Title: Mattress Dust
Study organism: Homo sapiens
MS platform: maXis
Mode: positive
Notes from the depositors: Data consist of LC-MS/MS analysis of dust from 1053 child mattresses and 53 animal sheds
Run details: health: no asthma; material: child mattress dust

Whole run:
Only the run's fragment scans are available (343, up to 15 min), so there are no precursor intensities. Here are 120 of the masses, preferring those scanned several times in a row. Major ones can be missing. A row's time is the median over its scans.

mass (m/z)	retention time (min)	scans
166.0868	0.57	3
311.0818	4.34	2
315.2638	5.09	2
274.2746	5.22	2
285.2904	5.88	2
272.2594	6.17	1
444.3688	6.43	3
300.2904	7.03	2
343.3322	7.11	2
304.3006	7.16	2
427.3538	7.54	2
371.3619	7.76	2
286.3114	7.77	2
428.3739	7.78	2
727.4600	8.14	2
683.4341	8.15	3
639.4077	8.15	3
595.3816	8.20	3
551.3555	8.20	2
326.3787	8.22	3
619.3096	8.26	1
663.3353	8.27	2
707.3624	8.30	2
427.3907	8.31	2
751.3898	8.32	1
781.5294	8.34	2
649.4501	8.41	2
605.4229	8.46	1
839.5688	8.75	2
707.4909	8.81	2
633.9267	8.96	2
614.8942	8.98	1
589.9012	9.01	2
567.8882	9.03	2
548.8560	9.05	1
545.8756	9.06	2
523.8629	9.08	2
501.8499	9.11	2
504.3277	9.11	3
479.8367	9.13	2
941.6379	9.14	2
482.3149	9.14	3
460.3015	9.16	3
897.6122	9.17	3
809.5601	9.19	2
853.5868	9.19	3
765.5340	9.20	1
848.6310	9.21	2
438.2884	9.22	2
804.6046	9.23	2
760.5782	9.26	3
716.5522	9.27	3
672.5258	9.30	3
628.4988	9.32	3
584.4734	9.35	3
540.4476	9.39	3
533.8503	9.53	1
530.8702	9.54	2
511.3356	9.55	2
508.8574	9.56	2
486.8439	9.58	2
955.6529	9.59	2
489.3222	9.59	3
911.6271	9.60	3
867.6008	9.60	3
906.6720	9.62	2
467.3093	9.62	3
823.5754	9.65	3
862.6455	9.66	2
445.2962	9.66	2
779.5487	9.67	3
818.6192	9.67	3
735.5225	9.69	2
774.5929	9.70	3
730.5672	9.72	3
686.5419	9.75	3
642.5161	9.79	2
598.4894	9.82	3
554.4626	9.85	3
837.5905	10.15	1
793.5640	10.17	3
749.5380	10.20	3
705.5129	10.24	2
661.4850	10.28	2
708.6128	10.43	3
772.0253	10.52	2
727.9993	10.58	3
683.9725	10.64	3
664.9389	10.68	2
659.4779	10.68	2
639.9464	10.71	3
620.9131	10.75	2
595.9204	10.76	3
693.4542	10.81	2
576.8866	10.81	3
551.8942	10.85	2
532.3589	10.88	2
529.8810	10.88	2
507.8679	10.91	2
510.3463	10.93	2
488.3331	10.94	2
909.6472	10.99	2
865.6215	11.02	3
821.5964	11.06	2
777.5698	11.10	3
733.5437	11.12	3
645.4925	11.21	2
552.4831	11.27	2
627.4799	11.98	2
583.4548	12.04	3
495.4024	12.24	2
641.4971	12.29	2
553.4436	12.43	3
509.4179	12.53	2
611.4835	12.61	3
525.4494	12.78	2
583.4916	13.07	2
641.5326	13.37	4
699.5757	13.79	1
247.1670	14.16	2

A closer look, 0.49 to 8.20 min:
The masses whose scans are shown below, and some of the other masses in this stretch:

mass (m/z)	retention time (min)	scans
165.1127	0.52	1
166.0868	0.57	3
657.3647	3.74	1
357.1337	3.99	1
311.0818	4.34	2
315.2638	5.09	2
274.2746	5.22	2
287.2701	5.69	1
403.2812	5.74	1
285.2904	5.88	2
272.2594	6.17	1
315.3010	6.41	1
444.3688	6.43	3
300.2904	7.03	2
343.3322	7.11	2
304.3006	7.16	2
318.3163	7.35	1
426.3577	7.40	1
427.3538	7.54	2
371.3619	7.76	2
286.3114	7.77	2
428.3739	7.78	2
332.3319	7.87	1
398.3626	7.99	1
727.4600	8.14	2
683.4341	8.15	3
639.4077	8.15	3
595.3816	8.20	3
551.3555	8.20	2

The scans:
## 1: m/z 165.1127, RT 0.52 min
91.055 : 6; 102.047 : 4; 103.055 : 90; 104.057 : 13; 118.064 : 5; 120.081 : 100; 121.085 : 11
C8H13N4+; most likely C8H12N4 as [M+H]+. No structure assigned.

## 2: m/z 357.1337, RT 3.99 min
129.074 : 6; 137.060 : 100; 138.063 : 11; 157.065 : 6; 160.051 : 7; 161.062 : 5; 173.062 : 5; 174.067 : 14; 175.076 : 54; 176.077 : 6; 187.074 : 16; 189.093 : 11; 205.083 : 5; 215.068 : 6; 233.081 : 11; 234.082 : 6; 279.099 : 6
[M+H]+ of C20H20O6; best candidate, uncertain: Conidendrin, COc1cc(C2c3cc(O)c(OC)cc3CC3C(=O)OCC32)ccc1O.
Peak assignments: 137.060 = C8H9O2+; 157.065 = C11H9O+; 173.062 = C11H9O2+; 175.076 = C11H11O2+; 187.074 = C12H11O2+; 215.068 = C13H11O3+; 233.081 = C13H13O4+; 279.099 = C18H15O3+ (C2H6O3 lost)
Candidates, with the chance of each: Conidendrin, COc1cc(C2c3cc(O)c(OC)cc3CC3C(=O)OCC32)ccc1O as [M+H]+ 0.66; Nortrachelogenin, COc1cc(CC2COC(=O)C2(O)Cc2ccc(O)c(OC)c2)ccc1O as [M+H-H2O]+ 0.07; none of these 0.27

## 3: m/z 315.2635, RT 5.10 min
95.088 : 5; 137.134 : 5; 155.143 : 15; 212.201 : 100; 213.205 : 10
[M+H]+ of C17H34N2O3; best candidate, uncertain: 2-[3-(decanoylamino)propyl-dimethylazaniumyl]acetate, CCCCCCCCCC(=O)NCCC[N+](C)(C)CC(=O)[O-].
Peak assignments: 155.143 = C10H19O+; 212.201 = C13H26NO+
Candidates for C17H34N2O3 [M+H]+, with the chance of each: 2-[3-(decanoylamino)propyl-dimethylazaniumyl]acetate, CCCCCCCCCC(=O)NCCC[N+](C)(C)CC(=O)[O-] 0.53; none of these 0.47

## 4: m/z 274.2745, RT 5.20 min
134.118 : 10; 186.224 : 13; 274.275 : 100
Ion formula probably C16H36NO2+. This scan alone may not settle the call.

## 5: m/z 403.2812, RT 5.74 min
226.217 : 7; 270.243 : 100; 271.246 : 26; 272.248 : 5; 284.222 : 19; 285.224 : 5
Ion formula probably C20H39N2O6+.
Peak assignments: 226.217 = C14H28NO+; 270.243 = C16H32NO2+; 284.222 = C16H30NO3+
Candidates for C20H38N2O6 [M+H]+, with the chance of each: CCCCCCCCCCCC(=O)N(CCO)CCN(CC(=O)O)CC(=O)O 0.43; none of these 0.57

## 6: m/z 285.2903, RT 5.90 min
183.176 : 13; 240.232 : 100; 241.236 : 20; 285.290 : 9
Likely N-[3-(Dimethylamino)propyl]dodecanamide, CCCCCCCCCCCC(=O)NCCCN(C)C or a close isomer (C17H36N2O, [M+H]+).
Peak assignments: 240.232 = C15H30NO+ (C2H7N lost); 285.290 = C17H37N2O+ precursor

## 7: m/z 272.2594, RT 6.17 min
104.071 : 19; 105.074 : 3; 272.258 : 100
Ion formula C16H34NO2+; adduct and structure open.
Peak assignments: 104.071 = C4H10NO2+; 272.258 = C16H34NO2+ precursor

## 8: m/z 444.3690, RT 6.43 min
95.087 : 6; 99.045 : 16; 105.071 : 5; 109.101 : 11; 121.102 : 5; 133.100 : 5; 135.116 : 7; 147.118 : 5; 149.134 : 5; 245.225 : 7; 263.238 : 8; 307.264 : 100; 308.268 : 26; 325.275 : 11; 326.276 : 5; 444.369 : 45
Fragments with one fitting formula: 121.102 C9H13+, 95.087 C7H11+. No formula scored well. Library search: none.

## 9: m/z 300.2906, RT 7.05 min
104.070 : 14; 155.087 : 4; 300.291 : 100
Ion formula C18H38NO2+; adduct and structure open.
Peak assignments: 104.070 = C4H10NO2+; 300.291 = C18H38NO2+ precursor

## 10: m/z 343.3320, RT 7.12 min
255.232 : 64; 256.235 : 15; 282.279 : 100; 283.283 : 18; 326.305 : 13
C20H43N2O2+; most likely C20H42N2O2 as [M+H]+. No structure assigned.
Peak assignments: 255.232 = C16H31O2+ (C4H12N2 lost); 282.279 = C18H36NO+ (C2H7NO lost); 326.305 = C20H40NO2+ (NH3 lost)

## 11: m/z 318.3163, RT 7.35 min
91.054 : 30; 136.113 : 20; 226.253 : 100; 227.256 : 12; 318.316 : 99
Ranked ion formulas (unconfirmed): C22H40N+, score 0.75. Under C22H40N+: assigned product ions: 226.253 C15H32N+, 136.113 C9H14N+, 91.054 C7H7+. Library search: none.

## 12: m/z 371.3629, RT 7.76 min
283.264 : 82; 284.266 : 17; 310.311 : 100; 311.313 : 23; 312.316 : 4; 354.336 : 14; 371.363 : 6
C22H47N2O2+; most likely C22H46N2O2 as [M+H]+. No structure assigned.
Peak assignments: 283.264 = C18H35O2+ (C4H12N2 lost); 310.311 = C20H40NO+ (C2H7NO lost); 354.336 = C22H44NO2+ (NH3 lost); 371.363 = C22H47N2O2+ precursor

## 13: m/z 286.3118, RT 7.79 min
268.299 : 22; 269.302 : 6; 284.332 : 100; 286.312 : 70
Ion formula C18H40NO+; adduct and structure open. This scan alone may not settle the call.

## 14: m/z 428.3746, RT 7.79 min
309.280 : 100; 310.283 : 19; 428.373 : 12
Tentatively CCCCCCCCC=CCCCCCCCC(=O)OCC[N+](C)(CCO)CCO or a related isomer (C25H50NO4, [M]+).
Peak assignments: 309.280 = C20H37O2+; 428.373 = C25H50NO4+ precursor

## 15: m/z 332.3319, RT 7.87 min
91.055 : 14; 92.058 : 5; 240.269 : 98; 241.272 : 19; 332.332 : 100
Tentatively Benzyl-dimethyl-tetradecylammonium, CCCCCCCCCCCCCC[N+](C)(C)Cc1ccccc1 or a related isomer (C23H42N, [M]+).
Peak assignments: 91.055 = C7H7+; 240.269 = C16H34N+ (C7H8 lost); 332.332 = C23H42N+ precursor
Candidates, with the chance of each: Benzyl-dimethyl-tetradecylammonium, CCCCCCCCCCCCCC[N+](C)(C)Cc1ccccc1 as [M]+ 0.36; N-benzylhexadecan-1-amine, CCCCCCCCCCCCCCCCNCc1ccccc1 as [M+H]+ 0.03; none of these 0.61

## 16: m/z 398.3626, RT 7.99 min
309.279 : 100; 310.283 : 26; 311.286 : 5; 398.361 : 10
Tentatively CCCCCCCCC=CCCCCCCCC(=O)OCC[N+](C)(C)CCO or a related isomer (C24H48NO3, [M]+). Class: Fatty Acyls.
Peak assignments: 309.279 = C20H37O2+ (C4H11NO lost); 398.361 = C24H48NO3+ precursor

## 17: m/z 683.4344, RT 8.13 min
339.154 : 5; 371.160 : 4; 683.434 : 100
Ion formula probably C37H63O11+. This scan alone may not settle the call.

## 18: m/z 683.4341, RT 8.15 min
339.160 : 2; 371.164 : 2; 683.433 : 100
[M+H]+ of C37H62O11; best candidate, uncertain: Dereplicator Identification - 26-deoxylaidlomycin, CCC(=O)OC(C(C)C(=O)O)C(C)C1OC2(CCC(C)(C3CCC(C)(C4OC(C5OC(C)(O)C(C)CC5C)CC4C)O3)O2)CC(O)C1C. This scan alone may not settle the call.
Peak assignments: 339.160 = C21H23O4+; 371.164 = C25H23O3+; 683.433 = C37H63O11+ precursor
Candidates for C37H62O11 [M+H]+, with the chance of each: Dereplicator Identification - 26-deoxylaidlomycin, CCC(=O)OC(C(C)C(=O)O)C(C)C1OC2(CCC(C)(C3CCC(C)(C4OC(C5OC(C)(O)C(C)CC5C)CC4C)O3)O2)CC(O)C1C 0.60; CCC(=O)OC(C(C)C(=O)O)C(C)C1OC2(CCC1C)CCC(C)(C1CCC(C)(C3OC(C4OC(O)(CO)C(C)CC4C)CC3C)O1)O2 (in silico) 0.03; none of these 0.37

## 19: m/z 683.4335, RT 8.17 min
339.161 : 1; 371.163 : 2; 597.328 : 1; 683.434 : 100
[M+H]+ of C37H62O11; best candidate, uncertain: Dereplicator Identification - 26-deoxylaidlomycin, CCC(=O)OC(C(C)C(=O)O)C(C)C1OC2(CCC(C)(C3CCC(C)(C4OC(C5OC(C)(O)C(C)CC5C)CC4C)O3)O2)CC(O)C1C. This scan alone may not settle the call.
Peak assignments: 371.163 = C25H23O3+; 597.328 = C31H49O11+ (C6H14 lost); 683.434 = C37H63O11+ precursor
Candidates for C37H62O11 [M+H]+, with the chance of each: Dereplicator Identification - 26-deoxylaidlomycin, CCC(=O)OC(C(C)C(=O)O)C(C)C1OC2(CCC(C)(C3CCC(C)(C4OC(C5OC(C)(O)C(C)CC5C)CC4C)O3)O2)CC(O)C1C 0.60; CCC(=O)OC(C(C)C(=O)O)C(C)C1OC2(CCC1C)CCC(C)(C1CCC(C)(C3OC(C4OC(O)(CO)C(C)CC4C)CC3C)O1)O2 (in silico) 0.03; none of these 0.37

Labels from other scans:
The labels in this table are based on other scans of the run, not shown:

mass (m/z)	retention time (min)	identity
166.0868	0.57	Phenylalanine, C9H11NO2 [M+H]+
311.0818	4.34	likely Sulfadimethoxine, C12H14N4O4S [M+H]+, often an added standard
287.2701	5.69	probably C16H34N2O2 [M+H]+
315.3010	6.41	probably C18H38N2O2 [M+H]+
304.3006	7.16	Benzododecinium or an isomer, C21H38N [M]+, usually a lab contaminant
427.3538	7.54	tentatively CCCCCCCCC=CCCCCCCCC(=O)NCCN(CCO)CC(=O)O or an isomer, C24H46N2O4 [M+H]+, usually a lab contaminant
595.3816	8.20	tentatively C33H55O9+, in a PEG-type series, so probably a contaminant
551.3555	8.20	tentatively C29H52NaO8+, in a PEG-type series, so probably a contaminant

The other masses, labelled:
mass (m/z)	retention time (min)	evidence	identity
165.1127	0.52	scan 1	probably C8H12N4 [M+H]+
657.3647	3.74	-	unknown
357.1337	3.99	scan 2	tentatively Conidendrin, C20H20O6 [M+H]+
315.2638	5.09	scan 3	tentatively 2-[3-(decanoylamino)propyl-dimethylazaniumyl]acetate, C17H34N2O3 [M+H]+, usually a lab contaminant
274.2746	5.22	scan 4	tentatively C16H36NO2+
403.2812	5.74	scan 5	tentatively C20H39N2O6+
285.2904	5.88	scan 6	likely N-[3-(Dimethylamino)propyl]dodecanamide or an isomer, C17H36N2O [M+H]+, usually a lab contaminant
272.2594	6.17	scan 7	C16H34NO2+
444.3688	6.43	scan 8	unknown
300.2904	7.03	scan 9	C18H38NO2+
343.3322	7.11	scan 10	probably C20H42N2O2 [M+H]+
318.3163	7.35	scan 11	unknown
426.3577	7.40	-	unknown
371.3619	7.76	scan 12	probably C22H46N2O2 [M+H]+
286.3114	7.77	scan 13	probably C18H40NO+
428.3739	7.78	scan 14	tentatively CCCCCCCCC=CCCCCCCCC(=O)OCC[N+](C)(CCO)CCO or an isomer, C25H50NO4 [M]+, usually a lab contaminant
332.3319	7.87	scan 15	tentatively Benzyl-dimethyl-tetradecylammonium or an isomer, C23H42N [M]+, usually a lab contaminant
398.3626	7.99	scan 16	tentatively CCCCCCCCC=CCCCCCCCC(=O)OCC[N+](C)(C)CCO or an isomer, C24H48NO3 [M]+, usually a lab contaminant
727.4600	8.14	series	probably an ethoxylated polymer, in a series with steps of C2H4O
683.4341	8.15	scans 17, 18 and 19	tentatively Dereplicator Identification - 26-deoxylaidlomycin, C37H62O11 [M+H]+, though it lies in a PEG-type series
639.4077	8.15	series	probably an ethoxylated polymer, in a series with steps of C2H4O